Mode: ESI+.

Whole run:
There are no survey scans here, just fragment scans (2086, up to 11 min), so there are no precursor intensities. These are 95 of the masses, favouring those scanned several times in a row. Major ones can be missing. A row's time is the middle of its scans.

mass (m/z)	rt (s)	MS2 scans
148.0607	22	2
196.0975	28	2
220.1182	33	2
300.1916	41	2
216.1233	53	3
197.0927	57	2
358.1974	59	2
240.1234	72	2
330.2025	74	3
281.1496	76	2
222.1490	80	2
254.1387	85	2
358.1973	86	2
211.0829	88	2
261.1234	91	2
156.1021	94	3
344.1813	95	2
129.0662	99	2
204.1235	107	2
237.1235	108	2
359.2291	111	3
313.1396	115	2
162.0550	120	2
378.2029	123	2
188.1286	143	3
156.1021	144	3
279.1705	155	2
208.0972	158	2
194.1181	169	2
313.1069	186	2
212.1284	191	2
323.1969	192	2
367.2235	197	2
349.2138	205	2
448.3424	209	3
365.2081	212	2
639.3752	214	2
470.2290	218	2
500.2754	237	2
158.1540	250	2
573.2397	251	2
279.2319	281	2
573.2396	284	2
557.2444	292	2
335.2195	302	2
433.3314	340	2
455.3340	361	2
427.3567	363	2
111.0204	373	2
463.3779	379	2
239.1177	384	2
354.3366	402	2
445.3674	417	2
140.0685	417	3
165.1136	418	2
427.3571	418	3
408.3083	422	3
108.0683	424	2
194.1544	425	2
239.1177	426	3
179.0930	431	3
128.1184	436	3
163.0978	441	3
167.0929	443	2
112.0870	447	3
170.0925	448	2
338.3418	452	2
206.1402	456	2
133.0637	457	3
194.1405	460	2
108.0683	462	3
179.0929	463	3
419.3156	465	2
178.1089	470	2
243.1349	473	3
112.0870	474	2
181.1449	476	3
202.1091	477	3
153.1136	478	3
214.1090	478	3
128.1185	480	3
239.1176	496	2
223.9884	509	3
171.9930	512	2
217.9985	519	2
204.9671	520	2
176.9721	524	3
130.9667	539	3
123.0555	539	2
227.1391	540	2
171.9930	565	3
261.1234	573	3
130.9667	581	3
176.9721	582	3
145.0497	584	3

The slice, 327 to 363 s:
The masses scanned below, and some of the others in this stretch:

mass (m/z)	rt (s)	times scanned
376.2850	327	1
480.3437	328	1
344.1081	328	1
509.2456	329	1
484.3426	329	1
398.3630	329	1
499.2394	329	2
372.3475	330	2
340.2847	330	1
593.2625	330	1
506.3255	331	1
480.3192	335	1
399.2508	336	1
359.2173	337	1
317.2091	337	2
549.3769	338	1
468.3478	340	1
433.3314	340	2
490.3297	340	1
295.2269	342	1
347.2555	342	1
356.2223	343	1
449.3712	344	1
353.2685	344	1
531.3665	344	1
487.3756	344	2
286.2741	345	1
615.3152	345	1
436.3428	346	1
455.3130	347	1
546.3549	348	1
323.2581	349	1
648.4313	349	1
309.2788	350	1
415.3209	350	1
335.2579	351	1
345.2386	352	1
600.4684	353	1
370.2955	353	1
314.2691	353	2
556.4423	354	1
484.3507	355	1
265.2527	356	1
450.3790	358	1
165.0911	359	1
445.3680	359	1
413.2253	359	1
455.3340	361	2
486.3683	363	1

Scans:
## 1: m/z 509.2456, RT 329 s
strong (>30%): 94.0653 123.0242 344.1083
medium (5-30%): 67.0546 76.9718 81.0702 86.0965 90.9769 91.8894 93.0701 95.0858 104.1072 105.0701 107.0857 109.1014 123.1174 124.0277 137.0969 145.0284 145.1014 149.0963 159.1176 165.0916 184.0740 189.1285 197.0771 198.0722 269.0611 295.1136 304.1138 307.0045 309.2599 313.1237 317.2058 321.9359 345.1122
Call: By mass alone: 165.0916 C10H13O2+, 149.0963 C10H13O+, 145.1014 C11H13+, 123.1174 C9H15+, 109.1014 C8H13+, 107.0857 C8H11+, 105.0701 C8H9+, 104.1072 C5H14NO+, 95.0858 C7H11+, 94.0653 C6H8N+, 93.0701 C7H9+, 86.0965 C5H12N+, 81.0702 C6H9+, 67.0546 C5H7+. Often a marker: 104.1072 (choline); isomers are possible. Formula: undetermined. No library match.

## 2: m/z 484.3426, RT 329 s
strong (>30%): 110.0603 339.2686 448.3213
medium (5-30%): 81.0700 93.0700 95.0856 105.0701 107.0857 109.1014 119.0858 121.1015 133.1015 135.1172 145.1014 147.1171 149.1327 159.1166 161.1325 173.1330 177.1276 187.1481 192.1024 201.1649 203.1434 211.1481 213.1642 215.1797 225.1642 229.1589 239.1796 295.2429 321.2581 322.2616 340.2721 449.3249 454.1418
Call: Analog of Phe-HDCA (CC(CCC(=O)NC(Cc1ccccc1)C(=O)O)C1CCC2C3CC(O)C4CC(O)CCC4(C)C3CCC12C); mass difference -56.0262, -C3H4O. Formula C30H45NO4, [M+H]+. The link is tentative.
Assigned peaks:
448.3213: C30H42NO2+ (loss of 2 H2O)
339.2686: C24H35O+
321.2581: C24H33+
239.1796: C18H23+
229.1589: C16H21O+
225.1642: C17H21+
215.1797: C16H23+
213.1642: C16H21+
211.1481: C16H19+
203.1434: C14H19O+
201.1649: C15H21+
192.1024: C11H14NO2+
187.1481: C14H19+
177.1276: C12H17O+
173.1330: C13H17+
161.1325: C12H17+
159.1166: C12H15+
149.1327: C11H17+
147.1171: C11H15+
145.1014: C11H13+
135.1172: C10H15+
133.1015: C10H13+
121.1015: C9H13+
119.0858: C9H11+
110.0603: C6H8NO+
109.1014: C8H13+
107.0857: C8H11+
105.0701: C8H9+
95.0856: C7H11+
93.0700: C7H9+
81.0700: C6H9+

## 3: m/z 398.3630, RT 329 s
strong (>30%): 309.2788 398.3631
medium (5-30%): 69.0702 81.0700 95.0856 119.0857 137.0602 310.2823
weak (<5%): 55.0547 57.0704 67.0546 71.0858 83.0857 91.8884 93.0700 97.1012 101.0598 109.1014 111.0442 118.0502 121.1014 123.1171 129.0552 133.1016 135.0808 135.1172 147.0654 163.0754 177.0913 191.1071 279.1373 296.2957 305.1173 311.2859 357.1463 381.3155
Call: The ion is C24H48NO3+. Confidence 1.00. Class: Fatty Acyls.
Structure candidates for C24H48NO3 [M]+, most likely first:
0.46 CCCCCCCCC=CCCCCCCCC(=O)OCC[N+](C)(C)CCO
0.54 something else
Assigned peaks:
398.3631: precursor
309.2788: C20H37O2+ (loss of C4H11NO)
137.0602: C8H9O2+
119.0857: C9H11+
109.1014: C8H13+
95.0856: C7H11+
83.0857: C6H11+
81.0700: C6H9+
71.0858: C5H11+
69.0702: C5H9+
55.0547: C4H7+

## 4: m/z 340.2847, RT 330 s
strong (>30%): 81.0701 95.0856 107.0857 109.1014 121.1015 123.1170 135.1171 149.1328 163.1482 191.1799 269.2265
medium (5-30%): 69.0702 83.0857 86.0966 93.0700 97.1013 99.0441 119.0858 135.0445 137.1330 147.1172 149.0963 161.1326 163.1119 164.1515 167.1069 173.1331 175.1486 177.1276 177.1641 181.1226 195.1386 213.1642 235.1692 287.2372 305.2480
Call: The ion is C20H38NO3+. Confidence 1.00.
Assigned peaks:
305.2480: C20H33O2+ (loss of H2O + NH3)
287.2372: C20H31O+ (loss of 2 H2O + NH3)
269.2265: C20H29+
195.1386: C12H19O2+
191.1799: C14H23+
181.1226: C11H17O2+
177.1641: C13H21+
177.1276: C12H17O+
175.1486: C13H19+
173.1331: C13H17+
167.1069: C10H15O2+
163.1482: C12H19+
163.1119: C11H15O+
161.1326: C12H17+
149.1328: C11H17+
149.0963: C10H13O+
147.1172: C11H15+
137.1330: C10H17+
135.1171: C10H15+
135.0445: C8H7O2+
123.1170: C9H15+
121.1015: C9H13+
119.0858: C9H11+
109.1014: C8H13+
107.0857: C8H11+
99.0441: C5H7O2+
97.1013: C7H13+
95.0856: C7H11+
93.0700: C7H9+
83.0857: C6H11+
81.0701: C6H9+
69.0702: C5H9+

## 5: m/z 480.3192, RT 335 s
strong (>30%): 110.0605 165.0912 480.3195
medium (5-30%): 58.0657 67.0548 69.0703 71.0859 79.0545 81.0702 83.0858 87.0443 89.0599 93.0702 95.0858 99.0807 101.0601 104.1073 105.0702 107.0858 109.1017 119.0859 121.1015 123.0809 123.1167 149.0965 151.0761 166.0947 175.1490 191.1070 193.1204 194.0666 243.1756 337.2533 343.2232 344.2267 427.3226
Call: By mass alone: 149.0965 C10H13O+, 123.1167 C9H15+, 123.0809 C8H11O+, 121.1015 C9H13+, 119.0859 C9H11+, 110.0605 C6H8NO+, 109.1017 C8H13+, 107.0858 C8H11+, 105.0702 C8H9+, 104.1073 C5H14NO+, 101.0601 C5H9O2+, 99.0807 C6H11O+, 95.0858 C7H11+, 93.0702 C7H9+, 89.0599 C4H9O2+, 87.0443 C4H7O2+, 83.0858 C6H11+, 81.0702 C6H9+, 79.0545 C6H7+, 71.0859 C5H11+, 69.0703 C5H9+, 67.0548 C5H7+, 58.0657 C3H8N+. Often a marker: 104.1073 (choline), 89.0599 (polyethylene glycol unit); isomers are possible. Formula: undetermined. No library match.

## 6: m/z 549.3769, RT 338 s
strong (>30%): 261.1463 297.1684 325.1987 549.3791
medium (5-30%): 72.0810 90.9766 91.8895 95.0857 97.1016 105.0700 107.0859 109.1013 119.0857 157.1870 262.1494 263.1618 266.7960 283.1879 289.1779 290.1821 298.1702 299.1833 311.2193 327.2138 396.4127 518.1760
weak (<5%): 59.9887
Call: By mass alone: 119.0857 C9H11+, 109.1013 C8H13+, 107.0859 C8H11+, 105.0700 C8H9+, 97.1016 C7H13+, 95.0857 C7H11+, 72.0810 C4H10N+. Candidate ion formulas, none certain: C30H54NaO7+ 0.20. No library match.

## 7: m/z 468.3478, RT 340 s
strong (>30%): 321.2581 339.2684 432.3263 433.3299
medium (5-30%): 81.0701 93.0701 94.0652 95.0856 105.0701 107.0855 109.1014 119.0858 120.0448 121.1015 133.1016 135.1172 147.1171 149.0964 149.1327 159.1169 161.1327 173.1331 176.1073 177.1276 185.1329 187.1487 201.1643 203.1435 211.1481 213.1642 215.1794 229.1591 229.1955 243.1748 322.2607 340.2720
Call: Tentatively CC(CCC(=O)Nc1ccccc1)C1CCC2C3CCC4CC(O)CCC4(C)C3CC(O)C12C (C30H45NO3, [M+H]+). Confidence 0.52. Class: Steroids and steroid derivatives.
Structure candidates for C30H45NO3 [M+H]+, most likely first:
0.52 CC(CCC(=O)Nc1ccccc1)C1CCC2C3CCC4CC(O)CCC4(C)C3CC(O)C12C
0.48 something else
Assigned peaks:
432.3263: C30H42NO+ (loss of 2 H2O)
339.2684: C24H35O+
321.2581: C24H33+
243.1748: C17H23O+
229.1955: C17H25+
229.1591: C16H21O+
215.1794: C16H23+
213.1642: C16H21+
211.1481: C16H19+
203.1435: C14H19O+
201.1643: C15H21+
187.1487: C14H19+
185.1329: C14H17+
177.1276: C12H17O+
176.1073: C11H14NO+
173.1331: C13H17+
161.1327: C12H17+
159.1169: C12H15+
149.1327: C11H17+
149.0964: C10H13O+
147.1171: C11H15+
135.1172: C10H15+
133.1016: C10H13+
121.1015: C9H13+
120.0448: C7H6NO+
119.0858: C9H11+
109.1014: C8H13+
107.0855: C8H11+
105.0701: C8H9+
95.0856: C7H11+
94.0652: C6H8N+
93.0701: C7H9+
81.0701: C6H9+

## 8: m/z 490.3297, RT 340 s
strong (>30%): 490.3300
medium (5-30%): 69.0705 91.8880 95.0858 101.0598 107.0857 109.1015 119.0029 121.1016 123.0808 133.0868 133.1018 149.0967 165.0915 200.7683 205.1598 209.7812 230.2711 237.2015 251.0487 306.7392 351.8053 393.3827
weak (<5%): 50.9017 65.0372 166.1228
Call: Elutes with scan 7, and together they fit one molecule, C30H45NO3, as [M+H]+ there and [M+Na]+ here. The ion is then C30H45NNaO3+.
Assigned peaks:
490.3300: precursor
205.1598: C14H21O+
166.1228: C10H16NO+
165.0915: C10H13O2+
149.0967: C10H13O+
133.1018: C10H13+
123.0808: C8H11O+
121.1016: C9H13+
109.1015: C8H13+
107.0857: C8H11+
101.0598: C5H9O2+
95.0858: C7H11+
69.0705: C5H9+

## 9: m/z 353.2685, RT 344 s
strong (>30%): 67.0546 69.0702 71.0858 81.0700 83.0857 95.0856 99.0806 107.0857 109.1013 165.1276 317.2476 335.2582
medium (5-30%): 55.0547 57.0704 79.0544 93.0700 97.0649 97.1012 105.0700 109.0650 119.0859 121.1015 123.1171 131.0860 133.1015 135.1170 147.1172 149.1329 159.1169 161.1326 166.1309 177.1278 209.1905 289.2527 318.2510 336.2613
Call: Level 3: related to the [M+H]+ ion of Isomuronic acid, CC(=O)CCCCCCCCCCCCCC1OC(=O)C(C)=C1C(=O)O, with +H2 -O (-13.9793 Da). Likely C21H36O4, observed as [M+H]+. The scaffold is a hypothesis.
Assigned peaks:
335.2582: C21H35O3+ (loss of H2O)
317.2476: C21H33O2+ (loss of 2 H2O)
289.2527: C20H33O+ (loss of CH2O2 + H2O)
161.1326: C12H17+
159.1169: C12H15+
149.1329: C11H17+
147.1172: C11H15+
135.1170: C10H15+
133.1015: C10H13+
131.0860: C10H11+
123.1171: C9H15+
121.1015: C9H13+
119.0859: C9H11+
109.1013: C8H13+
109.0650: C7H9O+
107.0857: C8H11+
105.0700: C8H9+
97.1012: C7H13+
95.0856: C7H11+
93.0700: C7H9+
83.0857: C6H11+
81.0700: C6H9+
79.0544: C6H7+
71.0858: C5H11+
69.0702: C5H9+
67.0546: C5H7+
57.0704: C4H9+
55.0547: C4H7+

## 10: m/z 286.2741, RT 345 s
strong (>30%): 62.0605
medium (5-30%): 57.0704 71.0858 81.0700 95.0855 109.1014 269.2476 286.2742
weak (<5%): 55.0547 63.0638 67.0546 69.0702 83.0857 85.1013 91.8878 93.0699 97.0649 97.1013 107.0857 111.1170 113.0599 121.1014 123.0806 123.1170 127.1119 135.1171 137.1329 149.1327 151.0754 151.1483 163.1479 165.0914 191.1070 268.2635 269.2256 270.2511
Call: [M+H]+ of NAE 15:0, C17H35NO2 (rule-based lipid annotation).
Assigned peaks:
286.2742: precursor
269.2476: C17H33O2+ (loss of NH3)
123.1170: C9H15+
109.1014: C8H13+
95.0855: C7H11+
81.0700: C6H9+
71.0858: C5H11+
69.0702: C5H9+
62.0605: C2H8NO+
57.0704: C4H9+

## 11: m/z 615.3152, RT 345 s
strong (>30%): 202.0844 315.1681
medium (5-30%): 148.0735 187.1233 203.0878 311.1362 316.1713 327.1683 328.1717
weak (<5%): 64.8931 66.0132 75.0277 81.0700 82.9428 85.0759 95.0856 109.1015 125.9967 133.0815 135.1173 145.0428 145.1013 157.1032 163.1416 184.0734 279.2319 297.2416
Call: Likely formula C33H44N4O6 ([M+Na]+, ion C33H44N4NaO6+). Confidence 0.96. Class: Tetrapyrroles and derivatives.
Structure candidates for C33H44N4O6 [M+Na]+, most likely first:
0.14 C=CC1=C(C)C(Cc2[nH]c(CC3=C(CCC(=O)O)C(C)C(=CC4NC(=O)C(C)C4CC)N3)c(CCC(=O)O)c2C)NC1=O
0.86 something else
Assigned peaks:
327.1683: C17H24N2NaO3+
315.1681: C16H24N2NaO3+
279.2319: C18H31O2+
202.0844: C10H13NNaO2+
187.1233: C12H15N2+
148.0735: C7H11NNaO+
95.0856: C7H11+
81.0700: C6H9+

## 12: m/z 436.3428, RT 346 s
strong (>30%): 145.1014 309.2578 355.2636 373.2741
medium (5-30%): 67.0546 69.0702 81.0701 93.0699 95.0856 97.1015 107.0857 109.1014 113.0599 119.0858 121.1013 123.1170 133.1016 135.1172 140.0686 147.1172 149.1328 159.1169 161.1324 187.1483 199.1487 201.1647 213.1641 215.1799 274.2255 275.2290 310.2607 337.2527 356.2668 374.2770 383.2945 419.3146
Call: Level 3: related to the [M+NH4]+ ion of 12-Ketolithocholic acid, CC(CCC(=O)O)C1CCC2C3CCC4CC(O)CCC4(C)C3CC(=O)C12C, with +C2H4 (+28.0313 Da). Likely C26H42O4, observed as [M+NH4]+. The formula is firmer than the structure.
Assigned peaks:
383.2945: C26H39O2+ (loss of 2 H2O + NH3)
373.2741: C24H37O3+
355.2636: C24H35O2+
337.2527: C24H33O+
309.2578: C23H33+
215.1799: C16H23+
213.1641: C16H21+
201.1647: C15H21+
199.1487: C15H19+
187.1483: C14H19+
161.1324: C12H17+
159.1169: C12H15+
149.1328: C11H17+
147.1172: C11H15+
145.1014: C11H13+
135.1172: C10H15+
133.1016: C10H13+
123.1170: C9H15+
121.1013: C9H13+
119.0858: C9H11+
109.1014: C8H13+
107.0857: C8H11+
97.1015: C7H13+
95.0856: C7H11+
93.0699: C7H9+
81.0701: C6H9+
69.0702: C5H9+
67.0546: C5H7+

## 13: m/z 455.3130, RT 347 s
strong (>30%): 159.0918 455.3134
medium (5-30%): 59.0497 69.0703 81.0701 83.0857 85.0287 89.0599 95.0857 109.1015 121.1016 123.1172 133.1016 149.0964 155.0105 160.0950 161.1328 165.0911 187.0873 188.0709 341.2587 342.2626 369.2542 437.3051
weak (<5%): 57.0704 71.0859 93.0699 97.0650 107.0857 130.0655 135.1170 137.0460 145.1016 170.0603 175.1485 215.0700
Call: The ion is C27H44NaO4+. Another ion of the same compound would help confirm this.

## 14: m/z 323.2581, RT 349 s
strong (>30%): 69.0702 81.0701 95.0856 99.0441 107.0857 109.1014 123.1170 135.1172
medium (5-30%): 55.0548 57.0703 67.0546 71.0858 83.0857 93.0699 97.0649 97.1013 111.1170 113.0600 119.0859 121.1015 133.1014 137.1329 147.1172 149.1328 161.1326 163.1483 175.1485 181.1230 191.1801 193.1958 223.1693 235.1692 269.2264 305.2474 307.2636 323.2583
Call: The ion is C20H35O3+. Confidence 1.00.
Assigned peaks:
323.2583: precursor
305.2474: C20H33O2+ (loss of H2O)
269.2264: C20H29+ (loss of 3 H2O)
235.1692: C15H23O2+ (loss of C5H12O)
223.1693: C14H23O2+
193.1958: C14H25+
191.1801: C14H23+
181.1230: C11H17O2+
175.1485: C13H19+
163.1483: C12H19+
161.1326: C12H17+
149.1328: C11H17+
147.1172: C11H15+
137.1329: C10H17+
135.1172: C10H15+
133.1014: C10H13+
123.1170: C9H15+
121.1015: C9H13+
119.0859: C9H11+
113.0600: C6H9O2+
111.1170: C8H15+
109.1014: C8H13+
107.0857: C8H11+
99.0441: C5H7O2+
97.1013: C7H13+
97.0649: C6H9O+
95.0856: C7H11+
93.0699: C7H9+
83.0857: C6H11+
81.0701: C6H9+
71.0858: C5H11+
69.0702: C5H9+
67.0546: C5H7+
57.0703: C4H9+
55.0548: C4H7+

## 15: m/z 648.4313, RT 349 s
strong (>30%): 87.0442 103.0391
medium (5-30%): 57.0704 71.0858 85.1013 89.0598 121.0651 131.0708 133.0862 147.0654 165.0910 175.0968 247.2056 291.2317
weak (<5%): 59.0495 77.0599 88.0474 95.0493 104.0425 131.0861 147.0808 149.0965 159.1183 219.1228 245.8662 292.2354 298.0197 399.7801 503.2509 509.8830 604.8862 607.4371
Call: Likely formula C33H58O11 ([M+NH4]+, ion C33H62NO11+). Confidence 0.98. Class: Phenol ethers.
Structure candidates for C33H58O11 [M+NH4]+, most likely first:
0.11 CCCCCCCCCc1ccc(OCCOCCOCCOCCOCCOCCOCCOCCOCC(=O)O)cc1 (in silico)
0.05 CCC(C)CCC(CC)c1ccc(OCCOCCOCCOCCOCCOCCOCCOCCOCC(=O)O)cc1
0.84 something else
Assigned peaks:
291.2317: C19H31O2+
247.2056: C17H27O+
219.1228: C10H19O5+
175.0968: C8H15O4+
165.0910: C10H13O2+
147.0808: C10H11O+
147.0654: C6H11O4+
133.0862: C6H13O3+
131.0708: C6H11O3+
121.0651: C8H9O+
103.0391: C4H7O3+
89.0598: C4H9O2+
87.0442: C4H7O2+
85.1013: C6H13+
71.0858: C5H11+
59.0495: C3H7O+
57.0704: C4H9+

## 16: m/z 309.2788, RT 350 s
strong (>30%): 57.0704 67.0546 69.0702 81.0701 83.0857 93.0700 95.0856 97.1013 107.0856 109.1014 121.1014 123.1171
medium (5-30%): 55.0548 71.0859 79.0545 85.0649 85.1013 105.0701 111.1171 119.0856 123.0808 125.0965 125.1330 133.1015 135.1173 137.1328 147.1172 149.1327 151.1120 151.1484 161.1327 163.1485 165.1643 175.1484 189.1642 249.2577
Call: The ion is C20H37O2+. Confidence 1.00. Class: Fatty Acyls.
Assigned peaks:
249.2577: C18H33+ (loss of C2H4O2)
165.1643: C12H21+
163.1485: C12H19+
161.1327: C12H17+
151.1484: C11H19+
151.1120: C10H15O+
149.1327: C11H17+
147.1172: C11H15+
137.1328: C10H17+
135.1173: C10H15+
133.1015: C10H13+
125.1330: C9H17+
125.0965: C8H13O+
123.1171: C9H15+
123.0808: C8H11O+
121.1014: C9H13+
119.0856: C9H11+
111.1171: C8H15+
109.1014: C8H13+
107.0856: C8H11+
105.0701: C8H9+
97.1013: C7H13+
95.0856: C7H11+
93.0700: C7H9+
85.1013: C6H13+
85.0649: C5H9O+
83.0857: C6H11+
81.0701: C6H9+
79.0545: C6H7+
71.0859: C5H11+
69.0702: C5H9+
67.0546: C5H7+
57.0704: C4H9+
55.0548: C4H7+

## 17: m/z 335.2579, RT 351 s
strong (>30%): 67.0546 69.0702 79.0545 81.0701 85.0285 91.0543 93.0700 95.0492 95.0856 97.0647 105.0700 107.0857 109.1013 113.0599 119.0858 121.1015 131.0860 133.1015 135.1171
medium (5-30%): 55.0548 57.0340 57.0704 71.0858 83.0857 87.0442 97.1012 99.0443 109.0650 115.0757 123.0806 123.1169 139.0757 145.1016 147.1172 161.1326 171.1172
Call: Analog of 14-(hydroxymethyl)-5,9-dimethyltetracyclo[11.2.1.0,.0,]hexadecan-5-ol (CC1(O)CCCC2(C)C1CCC13CC(CO)C(CCC12)C3); mass difference +42.0106, +C2H2O. Ion C21H35O3+, neutral C21H34O3. Treat the relationship as a lead only.
Assigned peaks:
161.1326: C12H17+
147.1172: C11H15+
145.1016: C11H13+
139.0757: C8H11O2+
135.1171: C10H15+
133.1015: C10H13+
131.0860: C10H11+
123.1169: C9H15+
123.0806: C8H11O+
121.1015: C9H13+
119.0858: C9H11+
113.0599: C6H9O2+
109.1013: C8H13+
109.0650: C7H9O+
107.0857: C8H11+
105.0700: C8H9+
97.1012: C7H13+
97.0647: C6H9O+
95.0856: C7H11+
95.0492: C6H7O+
93.0700: C7H9+
91.0543: C7H7+
83.0857: C6H11+
81.0701: C6H9+
79.0545: C6H7+
71.0858: C5H11+
69.0702: C5H9+
67.0546: C5H7+
57.0704: C4H9+
55.0548: C4H7+

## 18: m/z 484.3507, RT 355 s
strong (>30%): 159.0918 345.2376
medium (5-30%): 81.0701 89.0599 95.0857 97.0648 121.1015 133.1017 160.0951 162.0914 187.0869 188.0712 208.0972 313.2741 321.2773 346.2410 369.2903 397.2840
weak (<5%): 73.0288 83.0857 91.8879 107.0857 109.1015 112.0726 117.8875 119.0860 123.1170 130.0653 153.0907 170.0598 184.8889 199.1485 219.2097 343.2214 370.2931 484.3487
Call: By mass alone: 159.0918 C10H11N2+, 133.1017 C10H13+, 121.1015 C9H13+, 97.0648 C6H9O+, 95.0857 C7H11+, 89.0599 C4H9O2+, 81.0701 C6H9+. Often a marker: 159.0918 (tryptophan immonium); isomers are possible. Formula: undetermined. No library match.

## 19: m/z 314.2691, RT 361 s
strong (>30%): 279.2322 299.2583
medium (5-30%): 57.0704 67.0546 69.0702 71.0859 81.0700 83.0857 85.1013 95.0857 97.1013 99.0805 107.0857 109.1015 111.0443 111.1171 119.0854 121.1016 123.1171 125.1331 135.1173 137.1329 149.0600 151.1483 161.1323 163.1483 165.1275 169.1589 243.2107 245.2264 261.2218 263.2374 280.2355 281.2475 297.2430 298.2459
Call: The ion is C18H36NO3+. Confidence 1.00.
Assigned peaks:
297.2430: C18H33O3+ (loss of NH3)
279.2322: C18H31O2+ (loss of H2O + NH3)
261.2218: C18H29O+ (loss of 2 H2O + NH3)
243.2107: C18H27+
169.1589: C11H21O+
165.1275: C11H17O+
163.1483: C12H19+
161.1323: C12H17+
151.1483: C11H19+
137.1329: C10H17+
135.1173: C10H15+
125.1331: C9H17+
123.1171: C9H15+
121.1016: C9H13+
119.0854: C9H11+
111.1171: C8H15+
111.0443: C6H7O2+
109.1015: C8H13+
107.0857: C8H11+
99.0805: C6H11O+
97.1013: C7H13+
95.0857: C7H11+
85.1013: C6H13+
83.0857: C6H11+
81.0700: C6H9+
71.0859: C5H11+
69.0702: C5H9+
67.0546: C5H7+
57.0704: C4H9+

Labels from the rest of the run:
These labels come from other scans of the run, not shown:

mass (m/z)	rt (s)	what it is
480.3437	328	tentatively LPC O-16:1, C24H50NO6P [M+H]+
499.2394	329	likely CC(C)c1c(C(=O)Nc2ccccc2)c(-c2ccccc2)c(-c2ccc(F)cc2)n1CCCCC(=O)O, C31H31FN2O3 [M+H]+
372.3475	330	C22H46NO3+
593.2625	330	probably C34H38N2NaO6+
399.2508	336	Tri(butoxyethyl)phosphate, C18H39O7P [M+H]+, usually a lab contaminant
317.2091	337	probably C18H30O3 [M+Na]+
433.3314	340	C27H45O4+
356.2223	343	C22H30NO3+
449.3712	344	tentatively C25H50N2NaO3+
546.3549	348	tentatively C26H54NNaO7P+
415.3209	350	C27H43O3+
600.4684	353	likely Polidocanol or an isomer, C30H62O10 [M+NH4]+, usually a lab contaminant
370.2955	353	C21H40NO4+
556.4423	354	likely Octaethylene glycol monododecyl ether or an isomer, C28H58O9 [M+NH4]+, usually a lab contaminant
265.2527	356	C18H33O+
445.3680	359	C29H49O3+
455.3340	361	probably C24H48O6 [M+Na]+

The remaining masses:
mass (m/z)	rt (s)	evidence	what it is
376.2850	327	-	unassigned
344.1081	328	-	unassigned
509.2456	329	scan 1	unassigned
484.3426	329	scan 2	probably C30H45NO4 [M+H]+
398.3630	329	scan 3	C24H48NO3+
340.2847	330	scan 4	C20H38NO3+
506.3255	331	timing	probably [M+Na]+ of the molecule that gives 484.3426 (C30H45NO4)
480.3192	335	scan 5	unassigned
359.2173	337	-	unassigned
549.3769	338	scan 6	unassigned
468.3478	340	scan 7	tentatively CC(CCC(=O)Nc1ccccc1)C1CCC2C3CCC4CC(O)CCC4(C)C3CC(O)C12C, C30H45NO3 [M+H]+
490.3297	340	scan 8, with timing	probably [M+Na]+ of the molecule that gives 468.3478 (C30H45NO3)
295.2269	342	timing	probably [M+H]+ of the molecule that gives 317.2091 (C18H30O3)
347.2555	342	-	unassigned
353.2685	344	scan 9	probably C21H36O4 [M+H]+
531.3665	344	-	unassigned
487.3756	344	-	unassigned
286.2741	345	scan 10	NAE 15:0, C17H35NO2 [M+H]+
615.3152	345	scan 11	probably C33H44N4O6 [M+Na]+
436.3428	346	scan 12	probably C26H42O4 [M+NH4]+
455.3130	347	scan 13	probably C27H44NaO4+
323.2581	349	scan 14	C20H35O3+
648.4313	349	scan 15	probably C33H58O11 [M+NH4]+
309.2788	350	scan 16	C20H37O2+
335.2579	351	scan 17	C21H35O3+
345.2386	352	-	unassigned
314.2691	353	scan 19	C18H36NO3+
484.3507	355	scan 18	unassigned
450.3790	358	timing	probably [M+NH4]+ of the molecule that gives 455.3340 (C24H48O6)
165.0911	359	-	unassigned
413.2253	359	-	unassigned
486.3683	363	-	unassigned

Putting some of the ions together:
- At 329 s, 2 masses probably come from one molecule, C30H45NO4: 484.3426 [M+H]+ and 506.3255 [M+Na]+.
- At 337 s, 2 masses probably come from one molecule, C18H30O3: 317.2091 [M+Na]+ and 295.2269 [M+H]+.
- At 340 s, 2 masses probably come from one molecule, tentatively CC(CCC(=O)Nc1ccccc1)C1CCC2C3CCC4CC(O)CCC4(C)C3CC(O)C12C (C30H45NO3): 468.3478 [M+H]+ and 490.3297 [M+Na]+.
- At 361 s, 2 masses probably come from one molecule, C24H48O6: 455.3340 [M+Na]+ and 450.3790 [M+NH4]+.